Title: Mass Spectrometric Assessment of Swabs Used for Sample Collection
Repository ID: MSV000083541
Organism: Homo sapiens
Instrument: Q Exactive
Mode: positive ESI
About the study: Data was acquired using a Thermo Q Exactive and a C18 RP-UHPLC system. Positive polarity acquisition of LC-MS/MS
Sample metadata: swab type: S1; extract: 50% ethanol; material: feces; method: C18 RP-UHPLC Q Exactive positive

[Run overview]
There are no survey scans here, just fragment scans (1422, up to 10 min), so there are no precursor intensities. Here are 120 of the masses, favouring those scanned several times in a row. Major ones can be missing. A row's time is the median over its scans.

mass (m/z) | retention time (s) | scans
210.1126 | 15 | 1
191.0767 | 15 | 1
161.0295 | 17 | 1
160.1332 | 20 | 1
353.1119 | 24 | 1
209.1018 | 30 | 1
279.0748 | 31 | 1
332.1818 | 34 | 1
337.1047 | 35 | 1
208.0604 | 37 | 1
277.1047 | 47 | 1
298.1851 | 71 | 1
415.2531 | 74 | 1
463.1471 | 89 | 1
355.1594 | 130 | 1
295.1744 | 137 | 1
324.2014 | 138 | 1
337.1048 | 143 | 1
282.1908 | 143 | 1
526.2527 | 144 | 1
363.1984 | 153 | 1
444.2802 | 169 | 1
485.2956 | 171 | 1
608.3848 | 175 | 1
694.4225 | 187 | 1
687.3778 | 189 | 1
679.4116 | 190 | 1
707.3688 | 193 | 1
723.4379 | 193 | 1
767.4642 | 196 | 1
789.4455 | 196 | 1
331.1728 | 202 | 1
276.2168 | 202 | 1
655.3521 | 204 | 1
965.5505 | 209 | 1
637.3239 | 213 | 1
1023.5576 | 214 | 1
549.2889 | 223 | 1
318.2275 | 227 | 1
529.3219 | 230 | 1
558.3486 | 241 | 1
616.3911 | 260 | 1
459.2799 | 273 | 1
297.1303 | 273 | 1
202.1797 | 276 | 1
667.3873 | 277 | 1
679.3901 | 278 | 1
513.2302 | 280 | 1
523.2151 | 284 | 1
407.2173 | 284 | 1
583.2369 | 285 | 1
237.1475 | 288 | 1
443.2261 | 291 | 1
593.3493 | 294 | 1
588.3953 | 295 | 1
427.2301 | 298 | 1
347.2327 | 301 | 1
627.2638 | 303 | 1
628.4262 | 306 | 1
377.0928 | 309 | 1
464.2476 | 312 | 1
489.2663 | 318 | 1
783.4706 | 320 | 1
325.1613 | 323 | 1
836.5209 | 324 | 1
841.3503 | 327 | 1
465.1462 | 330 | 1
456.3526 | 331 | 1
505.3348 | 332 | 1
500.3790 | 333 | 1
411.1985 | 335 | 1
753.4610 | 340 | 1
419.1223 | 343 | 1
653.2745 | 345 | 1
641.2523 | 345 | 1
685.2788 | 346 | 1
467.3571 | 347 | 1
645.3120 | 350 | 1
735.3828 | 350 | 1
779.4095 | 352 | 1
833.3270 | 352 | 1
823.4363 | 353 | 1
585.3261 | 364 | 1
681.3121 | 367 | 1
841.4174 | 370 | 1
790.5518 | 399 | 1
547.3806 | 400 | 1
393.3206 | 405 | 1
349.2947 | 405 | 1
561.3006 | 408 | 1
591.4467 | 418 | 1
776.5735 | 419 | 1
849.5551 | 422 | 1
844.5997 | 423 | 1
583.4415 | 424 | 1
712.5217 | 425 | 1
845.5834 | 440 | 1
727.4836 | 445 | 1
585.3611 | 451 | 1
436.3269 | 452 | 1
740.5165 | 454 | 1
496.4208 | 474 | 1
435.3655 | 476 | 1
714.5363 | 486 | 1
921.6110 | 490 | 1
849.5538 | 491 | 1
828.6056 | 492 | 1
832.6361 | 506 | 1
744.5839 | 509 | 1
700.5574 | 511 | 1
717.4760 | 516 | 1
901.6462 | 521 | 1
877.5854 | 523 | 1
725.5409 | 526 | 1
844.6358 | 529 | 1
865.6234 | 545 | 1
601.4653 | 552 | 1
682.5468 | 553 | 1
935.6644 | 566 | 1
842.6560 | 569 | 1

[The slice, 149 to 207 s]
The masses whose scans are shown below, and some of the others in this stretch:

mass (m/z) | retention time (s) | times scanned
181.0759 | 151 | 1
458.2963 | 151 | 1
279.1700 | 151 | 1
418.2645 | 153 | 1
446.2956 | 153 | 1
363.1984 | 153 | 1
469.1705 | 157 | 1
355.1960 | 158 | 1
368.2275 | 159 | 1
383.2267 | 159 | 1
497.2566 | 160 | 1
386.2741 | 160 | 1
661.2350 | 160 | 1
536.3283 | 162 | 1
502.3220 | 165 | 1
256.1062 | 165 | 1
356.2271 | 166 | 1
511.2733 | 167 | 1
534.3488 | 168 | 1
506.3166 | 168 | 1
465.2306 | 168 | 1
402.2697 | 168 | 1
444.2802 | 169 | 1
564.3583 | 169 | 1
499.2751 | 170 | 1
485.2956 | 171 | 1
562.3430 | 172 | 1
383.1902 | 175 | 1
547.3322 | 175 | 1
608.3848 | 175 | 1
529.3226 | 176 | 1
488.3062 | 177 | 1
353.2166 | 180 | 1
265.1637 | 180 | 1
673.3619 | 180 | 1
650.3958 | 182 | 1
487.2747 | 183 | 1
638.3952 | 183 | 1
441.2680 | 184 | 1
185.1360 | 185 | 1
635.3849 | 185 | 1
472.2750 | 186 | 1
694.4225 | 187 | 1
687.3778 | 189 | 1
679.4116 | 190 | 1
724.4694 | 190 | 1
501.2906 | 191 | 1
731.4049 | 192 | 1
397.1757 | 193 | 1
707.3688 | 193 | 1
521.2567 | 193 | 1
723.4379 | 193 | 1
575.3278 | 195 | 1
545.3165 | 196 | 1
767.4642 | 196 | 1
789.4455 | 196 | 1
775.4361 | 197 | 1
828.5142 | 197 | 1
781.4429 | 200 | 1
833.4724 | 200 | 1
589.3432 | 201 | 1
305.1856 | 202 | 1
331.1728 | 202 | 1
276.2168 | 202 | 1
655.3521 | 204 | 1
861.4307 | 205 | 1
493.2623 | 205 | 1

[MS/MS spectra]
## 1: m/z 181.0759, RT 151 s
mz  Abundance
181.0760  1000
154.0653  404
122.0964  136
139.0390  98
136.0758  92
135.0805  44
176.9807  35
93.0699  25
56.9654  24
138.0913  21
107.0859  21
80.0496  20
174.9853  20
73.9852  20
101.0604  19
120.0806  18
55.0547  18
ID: Ion formula C12H9N2+; adduct and structure open.
Ranked candidates for C12H8N2 [M+H]+: Phenazine, c1ccc2nc3ccccc3nc2c1: 0.37; 1,10-Phenanthroline, c1cnc2c(c1)ccc1cccnc12: 0.13; none of these: 0.50
Peak formulas, by exact mass: 181.0760 C12H9N2+ (precursor); 154.0653 C11H8N+ (loss of HCN)

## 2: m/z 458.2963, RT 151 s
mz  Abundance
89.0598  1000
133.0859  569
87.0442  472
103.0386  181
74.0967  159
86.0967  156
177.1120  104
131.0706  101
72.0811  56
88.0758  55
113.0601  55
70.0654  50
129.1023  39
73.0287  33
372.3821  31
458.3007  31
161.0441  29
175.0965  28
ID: C20H44NO10+; most likely C20H40O10 as [M+NH4]+. No structure assigned. Likely class: Organooxygen compounds.
Ranked candidates: 1,4,7,10,13,16,19,22,25,28-decaoxacyclotriacontane, C1COCCOCCOCCOCCOCCOCCOCCOCCOCCO1 as [M+NH4]+: 0.15; NCCOCCOCCOCCOCCOCCOCCOCCOCCOCCO as [M+H]+: 0.11; C=COCCOCCOCCOCCOCCOCCOCCOCCOCCO as [M+NH4]+ (in silico): 0.08; none of these: 0.66
Peak formulas, by exact mass: 458.3007 C20H44NO10+ (precursor); 131.0706 C6H11O3+; 113.0601 C6H9O2+; 103.0386 C4H7O3+; 89.0598 C4H9O2+; 87.0442 C4H7O2+

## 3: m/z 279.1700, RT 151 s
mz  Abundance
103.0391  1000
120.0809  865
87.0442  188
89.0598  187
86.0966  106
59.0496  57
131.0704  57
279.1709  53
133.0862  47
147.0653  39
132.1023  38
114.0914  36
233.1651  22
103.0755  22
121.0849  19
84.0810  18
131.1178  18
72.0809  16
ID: Tentative composition C15H23N2O3+. Likely class: Carboxylic acids and derivatives.
Peak formulas, by exact mass: 279.1709 C15H23N2O3+ (precursor); 131.0704 C6H11O3+; 120.0809 C8H10N+; 103.0391 C4H7O3+; 87.0442 C4H7O2+; 86.0966 C5H12N+; 59.0496 C3H7O+

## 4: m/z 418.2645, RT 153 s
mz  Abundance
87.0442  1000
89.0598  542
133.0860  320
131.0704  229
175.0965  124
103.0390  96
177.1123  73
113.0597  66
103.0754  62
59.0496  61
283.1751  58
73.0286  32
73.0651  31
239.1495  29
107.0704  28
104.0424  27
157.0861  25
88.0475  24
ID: C17H40NO10+; most likely C17H36O10 as [M+NH4]+. No structure assigned.
Peak formulas, by exact mass: 283.1751 C12H27O7+; 175.0965 C8H15O4+; 131.0704 C6H11O3+; 113.0597 C6H9O2+; 103.0754 C5H11O2+; 103.0390 C4H7O3+; 89.0598 C4H9O2+; 87.0442 C4H7O2+; 59.0496 C3H7O+

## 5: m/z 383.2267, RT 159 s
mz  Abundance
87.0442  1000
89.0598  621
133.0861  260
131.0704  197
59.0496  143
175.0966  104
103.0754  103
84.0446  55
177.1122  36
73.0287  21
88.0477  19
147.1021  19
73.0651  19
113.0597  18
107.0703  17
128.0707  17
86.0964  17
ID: C17H35O9+; most likely C17H34O9 as [M+H]+. No structure assigned.
Ranked candidates for C17H34O9 [M+H]+: COCCOCCOCCOCCOCCOCCOCCC(=O)OC: 0.13; 2-methoxy-1,4,7,10,13,16,19,22-octaoxacyclotetracosane, COC1COCCOCCOCCOCCOCCOCCOCCO1: 0.06; none of these: 0.81
Peak formulas, by exact mass: 175.0966 C8H15O4+; 131.0704 C6H11O3+; 103.0754 C5H11O2+; 89.0598 C4H9O2+; 87.0442 C4H7O2+; 59.0496 C3H7O+

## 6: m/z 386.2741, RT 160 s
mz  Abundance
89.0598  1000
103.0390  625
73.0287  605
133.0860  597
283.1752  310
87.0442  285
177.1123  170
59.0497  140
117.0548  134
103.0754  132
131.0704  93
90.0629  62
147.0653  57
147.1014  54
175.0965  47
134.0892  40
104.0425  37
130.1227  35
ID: Tentative composition C17H40NO8+.
Ranked candidates for C17H36O8 [M+NH4]+: CC(C)OCCOCCOCCOCCOCCOCCOCCO: 0.09; CCCOCCOCCOCCOCCOCCOCCOCCO: 0.03; none of these: 0.88
Peak formulas, by exact mass: 283.1752 C12H27O7+; 175.0965 C8H15O4+; 147.1014 C7H15O3+; 147.0653 C6H11O4+; 131.0704 C6H11O3+; 117.0548 C5H9O3+; 103.0754 C5H11O2+; 103.0390 C4H7O3+; 89.0598 C4H9O2+; 87.0442 C4H7O2+; 73.0287 C3H5O2+; 59.0497 C3H7O+

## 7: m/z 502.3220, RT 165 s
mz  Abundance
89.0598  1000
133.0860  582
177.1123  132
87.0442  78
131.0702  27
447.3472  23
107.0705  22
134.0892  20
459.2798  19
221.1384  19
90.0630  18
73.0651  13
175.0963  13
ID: Ion formula C22H48NO11+; adduct and structure open.
Ranked candidates: NCCOCCOCCOCCOCCOCCOCCOCCOCCOCCOCCO as [M+H]+: 0.14; C=COCCOCCOCCOCCOCCOCCOCCOCCOCCOCCO as [M+NH4]+: 0.14; 1,4,7,10,13,16,19,22,25,28,31-undecaoxacyclotritriacontane, C1COCCOCCOCCOCCOCCOCCOCCOCCOCCOCCO1 as [M+NH4]+: 0.06; CC(C)(C)OC(=O)COCCOCCOCCOCCOCCOCCOCCOCCO as [M+NH4]+: 0.03; none of these: 0.63
Peak formulas, by exact mass: 89.0598 C4H9O2+; 87.0442 C4H7O2+

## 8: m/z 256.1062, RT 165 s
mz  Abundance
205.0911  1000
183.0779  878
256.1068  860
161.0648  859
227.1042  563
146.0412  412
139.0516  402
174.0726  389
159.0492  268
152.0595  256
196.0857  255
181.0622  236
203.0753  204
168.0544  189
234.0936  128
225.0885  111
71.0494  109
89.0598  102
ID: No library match. Formula: undetermined. Losses from the precursor: C2H4O2 to 196.0857. Low-mass fragments fit 89.0598 C4H9O2+, 71.0494 C4H7O+.

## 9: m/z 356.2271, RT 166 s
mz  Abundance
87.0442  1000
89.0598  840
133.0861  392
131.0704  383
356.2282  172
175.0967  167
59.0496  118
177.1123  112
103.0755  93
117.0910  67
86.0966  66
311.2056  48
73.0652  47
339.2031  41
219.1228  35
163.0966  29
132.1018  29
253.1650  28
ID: C15H34NO8+; most likely C15H30O8 as [M+NH4]+. No structure assigned.
Ranked candidates for C15H30O8 [M+NH4]+: COCCOCCOCCOCCOCCOCCC(=O)OC: 0.40; COCCOCCOCCOCCOCCOCCOCC=O: 0.04; none of these: 0.56
Peak formulas, by exact mass: 356.2282 C15H34NO8+ (precursor); 311.2056 C14H31O7+ (loss of CH3NO); 175.0967 C8H15O4+; 131.0704 C6H11O3+; 117.0910 C6H13O2+; 103.0755 C5H11O2+; 89.0598 C4H9O2+; 87.0442 C4H7O2+; 73.0652 C4H9O+; 59.0496 C3H7O+

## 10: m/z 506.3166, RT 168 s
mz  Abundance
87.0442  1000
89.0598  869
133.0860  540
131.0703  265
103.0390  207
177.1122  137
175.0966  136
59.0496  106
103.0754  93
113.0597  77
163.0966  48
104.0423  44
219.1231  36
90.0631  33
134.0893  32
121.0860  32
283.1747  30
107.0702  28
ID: C21H48NO12+; most likely C21H44O12 as [M+NH4]+. No structure assigned. Likely class: Organooxygen compounds.
Peak formulas, by exact mass: 175.0966 C8H15O4+; 163.0966 C7H15O4+; 131.0703 C6H11O3+; 113.0597 C6H9O2+; 103.0754 C5H11O2+; 103.0390 C4H7O3+; 89.0598 C4H9O2+; 87.0442 C4H7O2+; 59.0496 C3H7O+

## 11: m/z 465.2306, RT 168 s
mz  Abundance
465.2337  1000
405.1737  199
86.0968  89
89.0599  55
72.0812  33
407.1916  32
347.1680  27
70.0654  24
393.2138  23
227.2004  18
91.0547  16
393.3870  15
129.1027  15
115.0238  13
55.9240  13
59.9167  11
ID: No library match. Formula: undetermined. Low-mass fragments fit 129.1027 C6H13N2O+, 91.0547 C7H7+, 89.0599 C4H9O2+, 86.0968 C5H12N+, 72.0812 C4H10N+, 70.0654 C4H8N+. Often a marker: 89.0599 (polyethylene glycol unit), 86.0968 (leucine or isoleucine immonium); isomers are possible.

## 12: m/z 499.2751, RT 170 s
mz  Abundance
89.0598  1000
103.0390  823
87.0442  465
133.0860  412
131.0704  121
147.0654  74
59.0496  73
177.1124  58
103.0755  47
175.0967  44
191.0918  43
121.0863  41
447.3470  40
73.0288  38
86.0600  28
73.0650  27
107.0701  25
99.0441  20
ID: C22H43O12+; most likely C22H42O12 as [M+H]+. No structure assigned.
Ranked candidates for C22H42O12 [M+H]+: O=C1COCCOCCOCCOCCOCCOCCOCCOCCOCCOCCO1 (in silico): 0.15; CC(C)(C)OC(=O)COCCOCCOCCOCCOCCOCCOCCOCC(=O)O: 0.07; none of these: 0.78
Peak formulas, by exact mass: 191.0918 C8H15O5+; 175.0967 C8H15O4+; 147.0654 C6H11O4+; 131.0704 C6H11O3+; 121.0863 C5H13O3+; 103.0755 C5H11O2+; 103.0390 C4H7O3+; 89.0598 C4H9O2+; 87.0442 C4H7O2+; 59.0496 C3H7O+

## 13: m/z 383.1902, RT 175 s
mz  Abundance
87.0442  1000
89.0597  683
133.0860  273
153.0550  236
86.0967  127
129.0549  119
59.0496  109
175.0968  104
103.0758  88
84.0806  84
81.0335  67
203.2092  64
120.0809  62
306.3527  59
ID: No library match. Formula: undetermined. Low-mass fragments fit 153.0550 C8H9O3+, 129.0549 C6H9O3+, 120.0809 C8H10N+, 103.0758 C5H11O2+, 89.0597 C4H9O2+, 87.0442 C4H7O2+, 86.0967 C5H12N+, 84.0806 C5H10N+, 81.0335 C5H5O+, 59.0496 C3H7O+. Often a marker: 89.0597 (polyethylene glycol unit); isomers are possible.

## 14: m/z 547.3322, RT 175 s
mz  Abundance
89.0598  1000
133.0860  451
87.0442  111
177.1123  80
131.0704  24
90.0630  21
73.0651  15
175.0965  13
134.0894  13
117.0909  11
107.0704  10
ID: Likely dodecaethylene glycol, OCCOCCOCCOCCOCCOCCOCCOCCOCCOCCOCCOCCO or a close isomer (C24H50O13, [M+H]+). Likely class: Organooxygen compounds.
Ranked candidates for C24H50O13 [M+H]+: dodecaethylene glycol, OCCOCCOCCOCCOCCOCCOCCOCCOCCOCCOCCOCCO: 0.42; none of these: 0.58
Peak formulas, by exact mass: 89.0598 C4H9O2+; 87.0442 C4H7O2+

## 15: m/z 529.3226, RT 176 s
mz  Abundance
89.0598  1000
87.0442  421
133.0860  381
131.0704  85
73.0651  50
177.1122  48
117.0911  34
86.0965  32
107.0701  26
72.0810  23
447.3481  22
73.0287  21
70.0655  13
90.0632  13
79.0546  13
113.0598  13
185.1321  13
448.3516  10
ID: Appears at about the same time as scan 14, and the two masses fit one molecule, C24H50O13, as [M+H]+ there and [M+H-H2O]+ here. So this ion is probably C24H49O12+.
Ranked candidates: dodecaethylene glycol, OCCOCCOCCOCCOCCOCCOCCOCCOCCOCCOCCOCCO as [M+H-H2O]+: 0.25; C=COCCOCCOCCOCCOCCOCCOCCOCCOCCOCCOCCO as [M+H]+: 0.23; CCOCCOCCOCCOCCOCCOCCOCCOCCOCCOCCC(=O)OC as [M+H]+: 0.09; 18-Crown-6, C1COCCOCCOCCOCCOCCO1 as [2M+H]+: 0.04; C1COCCOCCOCCOCCOCCOCCOCCOCCOCCOCCOCCO1 as [M+H]+: 0.03; none of these: 0.36
Peak formulas, by exact mass: 131.0704 C6H11O3+; 89.0598 C4H9O2+; 87.0442 C4H7O2+; 73.0651 C4H9O+

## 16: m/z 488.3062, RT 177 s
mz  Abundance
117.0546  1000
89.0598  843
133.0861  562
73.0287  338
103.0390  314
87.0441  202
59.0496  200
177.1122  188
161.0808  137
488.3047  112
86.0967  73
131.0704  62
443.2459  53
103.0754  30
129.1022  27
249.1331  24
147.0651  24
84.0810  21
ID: C21H46NO11+; most likely C21H42O11 as [M+NH4]+. No structure assigned. Likely class: Carboxylic acids and derivatives.
Ranked candidates for C21H42O11 [M+NH4]+: CCOCCOCCOCCOCCOCCOCCOCCOCCOCC(=O)OC: 0.40; CCOC(=O)CCOCCOCCOCCOCCOCCOCCOCCOCCO: 0.25; none of these: 0.35
Peak formulas, by exact mass: 488.3047 C21H46NO11+ (precursor); 161.0808 C7H13O4+; 131.0704 C6H11O3+; 117.0546 C5H9O3+; 103.0390 C4H7O3+; 89.0598 C4H9O2+; 87.0441 C4H7O2+; 73.0287 C3H5O2+; 59.0496 C3H7O+

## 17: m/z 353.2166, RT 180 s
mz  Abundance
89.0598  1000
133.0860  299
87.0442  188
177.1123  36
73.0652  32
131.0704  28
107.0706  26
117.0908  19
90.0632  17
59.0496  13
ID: Ion formula C16H33O8+; adduct and structure open.
Ranked candidates: Octaethylene glycol, OCCOCCOCCOCCOCCOCCOCCOCCO as [M+H-H2O]+: 0.40; 1,4,7,10,13,16,19,22-octaoxacyclotetracosane, C1COCCOCCOCCOCCOCCOCCOCCO1 as [M+H]+: 0.39; none of these: 0.21
Peak formulas, by exact mass: 89.0598 C4H9O2+; 87.0442 C4H7O2+

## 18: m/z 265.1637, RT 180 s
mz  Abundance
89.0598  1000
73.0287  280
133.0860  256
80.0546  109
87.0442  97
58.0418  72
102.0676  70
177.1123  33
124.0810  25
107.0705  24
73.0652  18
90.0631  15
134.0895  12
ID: Tentatively 18-Crown-6, C1COCCOCCOCCOCCOCCO1 (C12H24O6, [M+H]+).
Ranked candidates for C12H24O6 [M+H]+: 18-Crown-6, C1COCCOCCOCCOCCOCCO1: 0.52; none of these: 0.48
Peak formulas, by exact mass: 89.0598 C4H9O2+; 87.0442 C4H7O2+; 73.0287 C3H5O2+

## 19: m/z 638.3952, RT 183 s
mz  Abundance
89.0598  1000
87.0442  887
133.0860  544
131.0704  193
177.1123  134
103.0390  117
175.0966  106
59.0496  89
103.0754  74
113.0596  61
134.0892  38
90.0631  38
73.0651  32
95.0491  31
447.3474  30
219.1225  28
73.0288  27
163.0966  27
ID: C27H60NO15+; most likely C27H56O15 as [M+NH4]+. No structure assigned.
Peak formulas, by exact mass: 175.0966 C8H15O4+; 131.0704 C6H11O3+; 113.0596 C6H9O2+; 103.0754 C5H11O2+; 103.0390 C4H7O3+; 89.0598 C4H9O2+; 87.0442 C4H7O2+; 59.0496 C3H7O+

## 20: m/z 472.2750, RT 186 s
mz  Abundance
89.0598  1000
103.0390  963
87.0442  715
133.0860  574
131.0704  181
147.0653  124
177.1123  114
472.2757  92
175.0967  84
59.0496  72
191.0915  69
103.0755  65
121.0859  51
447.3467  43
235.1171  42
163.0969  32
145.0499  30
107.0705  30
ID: C20H42NO11+; most likely C20H38O11 as [M+NH4]+. No structure assigned.
Ranked candidates for C20H38O11 [M+NH4]+: O=C1COCCOCCOCCOCCOCCOCCOCCOCCOCCO1 (in silico): 0.15; C=COCCOCCOCCOCCOCCOCCOCCOCCOCC(=O)O: 0.03; none of these: 0.82
Peak formulas, by exact mass: 472.2757 C20H42NO11+ (precursor); 235.1171 C10H19O6+; 191.0915 C8H15O5+; 175.0967 C8H15O4+; 147.0653 C6H11O4+; 131.0704 C6H11O3+; 121.0859 C5H13O3+; 103.0755 C5H11O2+; 103.0390 C4H7O3+; 89.0598 C4H9O2+; 87.0442 C4H7O2+; 59.0496 C3H7O+

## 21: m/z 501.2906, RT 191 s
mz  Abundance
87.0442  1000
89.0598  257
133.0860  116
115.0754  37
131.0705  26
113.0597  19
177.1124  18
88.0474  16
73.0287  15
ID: Ion formula C22H45O12+; adduct and structure open.
Peak formulas, by exact mass: 89.0598 C4H9O2+; 87.0442 C4H7O2+

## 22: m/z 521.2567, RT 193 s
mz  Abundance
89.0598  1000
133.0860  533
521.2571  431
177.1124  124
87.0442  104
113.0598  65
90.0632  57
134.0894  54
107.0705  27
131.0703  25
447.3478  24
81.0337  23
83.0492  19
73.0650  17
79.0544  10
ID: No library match. Formula candidates: C22H42NaO12+, score 0.39; C24H41O12+, score 0.15; C28H41O7S+, score 0.11. Low-mass fragments fit 113.0598 C6H9O2+, 89.0598 C4H9O2+, 87.0442 C4H7O2+. Often a marker: 89.0598 (polyethylene glycol unit); isomers are possible.

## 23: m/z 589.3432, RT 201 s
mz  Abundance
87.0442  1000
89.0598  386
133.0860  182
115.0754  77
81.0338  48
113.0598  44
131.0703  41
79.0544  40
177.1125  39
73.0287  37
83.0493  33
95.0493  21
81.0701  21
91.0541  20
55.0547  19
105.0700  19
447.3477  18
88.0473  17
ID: Ion formula C26H53O14+; adduct and structure open.
Peak formulas, by exact mass: 131.0703 C6H11O3+; 115.0754 C6H11O2+; 113.0598 C6H9O2+; 89.0598 C4H9O2+; 87.0442 C4H7O2+; 81.0338 C5H5O+; 79.0544 C6H7+

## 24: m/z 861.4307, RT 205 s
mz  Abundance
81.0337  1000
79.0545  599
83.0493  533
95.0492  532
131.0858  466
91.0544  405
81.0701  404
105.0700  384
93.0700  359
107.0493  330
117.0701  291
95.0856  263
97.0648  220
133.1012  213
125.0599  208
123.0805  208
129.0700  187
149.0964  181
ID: C46H61N4O12+ fits the precursor's mass; [M+H]+ of C46H60N4O12. Structure not assigned.
Peak formulas, by exact mass: 149.0964 C10H13O+; 131.0858 C10H11+; 129.0700 C10H9+; 125.0599 C7H9O2+; 123.0805 C8H11O+; 117.0701 C9H9+; 107.0493 C7H7O+; 105.0700 C8H9+; 97.0648 C6H9O+; 95.0856 C7H11+; 95.0492 C6H7O+; 93.0700 C7H9+; 91.0544 C7H7+; 83.0493 C5H7O+; 81.0701 C6H9+; 81.0337 C5H5O+; 79.0545 C6H7+

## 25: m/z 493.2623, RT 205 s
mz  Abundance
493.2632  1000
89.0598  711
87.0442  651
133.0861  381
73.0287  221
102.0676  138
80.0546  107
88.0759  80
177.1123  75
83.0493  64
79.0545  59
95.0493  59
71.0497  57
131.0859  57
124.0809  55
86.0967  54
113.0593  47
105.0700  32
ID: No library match. Formula: undetermined. Low-mass fragments fit 131.0859 C10H11+, 95.0493 C6H7O+, 89.0598 C4H9O2+, 88.0759 C4H10NO+, 87.0442 C4H7O2+, 86.0967 C5H12N+, 83.0493 C5H7O+, 79.0545 C6H7+, 73.0287 C3H5O2+, 71.0497 C4H7O+. Often a marker: 89.0598 (polyethylene glycol unit); isomers are possible.

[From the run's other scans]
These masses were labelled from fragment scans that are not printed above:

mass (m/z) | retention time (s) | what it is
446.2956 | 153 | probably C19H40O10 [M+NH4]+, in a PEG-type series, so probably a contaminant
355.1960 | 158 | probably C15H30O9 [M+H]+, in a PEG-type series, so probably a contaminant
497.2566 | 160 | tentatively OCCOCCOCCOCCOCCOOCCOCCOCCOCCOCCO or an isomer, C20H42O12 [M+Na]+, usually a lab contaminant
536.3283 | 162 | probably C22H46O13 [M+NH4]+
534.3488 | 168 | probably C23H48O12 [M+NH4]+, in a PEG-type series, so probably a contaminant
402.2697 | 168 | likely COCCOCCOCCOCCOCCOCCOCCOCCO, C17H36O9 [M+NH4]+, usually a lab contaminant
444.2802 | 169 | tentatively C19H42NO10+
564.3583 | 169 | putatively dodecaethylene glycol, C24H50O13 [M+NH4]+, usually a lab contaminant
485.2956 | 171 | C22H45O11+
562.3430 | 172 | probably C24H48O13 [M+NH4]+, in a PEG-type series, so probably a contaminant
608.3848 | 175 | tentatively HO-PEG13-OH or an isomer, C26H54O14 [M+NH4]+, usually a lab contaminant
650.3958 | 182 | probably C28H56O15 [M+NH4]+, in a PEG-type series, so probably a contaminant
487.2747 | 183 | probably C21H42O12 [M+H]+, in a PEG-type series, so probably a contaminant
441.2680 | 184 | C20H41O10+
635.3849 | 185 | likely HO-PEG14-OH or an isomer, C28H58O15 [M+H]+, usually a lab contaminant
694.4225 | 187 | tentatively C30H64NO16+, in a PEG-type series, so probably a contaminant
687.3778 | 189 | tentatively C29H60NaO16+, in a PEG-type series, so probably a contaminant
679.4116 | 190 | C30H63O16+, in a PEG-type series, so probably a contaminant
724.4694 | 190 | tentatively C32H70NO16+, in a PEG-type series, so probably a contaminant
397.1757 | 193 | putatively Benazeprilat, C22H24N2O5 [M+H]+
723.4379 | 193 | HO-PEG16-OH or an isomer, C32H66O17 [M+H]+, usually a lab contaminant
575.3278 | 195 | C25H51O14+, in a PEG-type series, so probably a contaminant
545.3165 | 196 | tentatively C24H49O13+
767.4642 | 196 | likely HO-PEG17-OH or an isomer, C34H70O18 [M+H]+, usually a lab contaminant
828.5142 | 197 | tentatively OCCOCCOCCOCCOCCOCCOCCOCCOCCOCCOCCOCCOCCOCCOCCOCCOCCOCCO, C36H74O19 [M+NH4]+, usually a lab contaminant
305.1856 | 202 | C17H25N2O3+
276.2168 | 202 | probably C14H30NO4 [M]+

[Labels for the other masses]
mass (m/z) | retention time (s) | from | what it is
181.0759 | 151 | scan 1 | C12H9N2+
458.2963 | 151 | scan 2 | probably C20H40O10 [M+NH4]+
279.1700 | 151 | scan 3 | tentatively C15H23N2O3+
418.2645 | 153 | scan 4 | probably C17H36O10 [M+NH4]+
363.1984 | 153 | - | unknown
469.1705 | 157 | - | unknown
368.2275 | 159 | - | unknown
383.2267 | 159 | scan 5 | probably C17H34O9 [M+H]+
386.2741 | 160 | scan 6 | tentatively C17H40NO8+
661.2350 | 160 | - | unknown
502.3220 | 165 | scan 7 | C22H48NO11+
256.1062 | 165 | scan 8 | unknown
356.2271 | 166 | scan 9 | probably C15H30O8 [M+NH4]+
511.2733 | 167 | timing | probably [M+Na]+ of the molecule that gives 506.3166 (C21H44O12)
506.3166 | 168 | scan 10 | probably C21H44O12 [M+NH4]+
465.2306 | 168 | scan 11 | unknown
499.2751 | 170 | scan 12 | probably C22H42O12 [M+H]+, in a PEG-type series, so probably a contaminant
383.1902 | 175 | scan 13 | unknown
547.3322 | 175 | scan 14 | likely dodecaethylene glycol or an isomer, C24H50O13 [M+H]+, usually a lab contaminant
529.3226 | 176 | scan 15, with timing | probably [M+H-H2O]+ of the molecule that gives 547.3322 (likely dodecaethylene glycol or an isomer), usually a lab contaminant
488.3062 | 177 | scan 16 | probably C21H42O11 [M+NH4]+
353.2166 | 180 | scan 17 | C16H33O8+
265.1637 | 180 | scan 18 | tentatively 18-Crown-6, C12H24O6 [M+H]+, usually a lab contaminant
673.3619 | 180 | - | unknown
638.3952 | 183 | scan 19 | probably C27H56O15 [M+NH4]+
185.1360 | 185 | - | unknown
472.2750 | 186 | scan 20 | probably C20H38O11 [M+NH4]+
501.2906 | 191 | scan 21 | C22H45O12+
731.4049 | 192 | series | likely an ethoxylated polymer, in a series 44.026 Da apart in neutral mass
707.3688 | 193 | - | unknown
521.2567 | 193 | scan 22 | unknown
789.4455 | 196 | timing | probably [M+Na]+ of the molecule that gives 767.4642 (likely HO-PEG17-OH or an isomer), usually a lab contaminant
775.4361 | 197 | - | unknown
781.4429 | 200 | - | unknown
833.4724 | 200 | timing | probably [M+Na]+ of the molecule that gives 828.5142 (C36H74O19), usually a lab contaminant
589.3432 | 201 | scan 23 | C26H53O14+
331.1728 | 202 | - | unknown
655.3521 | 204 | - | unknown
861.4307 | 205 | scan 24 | probably C46H60N4O12 [M+H]+
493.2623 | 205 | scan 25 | unknown

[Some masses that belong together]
- At 168 s, 2 masses probably come from one molecule, C21H44O12: 506.3166 [M+NH4]+ and 511.2733 [M+Na]+.
- At 175 s, 2 masses probably come from one molecule, likely dodecaethylene glycol or an isomer (C24H50O13), usually a lab contaminant: 547.3322 [M+H]+ and 529.3226 [M+H-H2O]+.
- At 196 s, 2 masses probably come from one molecule, likely HO-PEG17-OH or an isomer (C34H70O18), usually a lab contaminant: 767.4642 [M+H]+ and 789.4455 [M+Na]+.
- At 197 s, 2 masses probably come from one molecule, tentatively OCCOCCOCCOCCOCCOCCOCCOCCOCCOCCOCCOCCOCCOCCOCCOCCOCCOCCO (C36H74O19), usually a lab contaminant: 828.5142 [M+NH4]+ and 833.4724 [M+Na]+.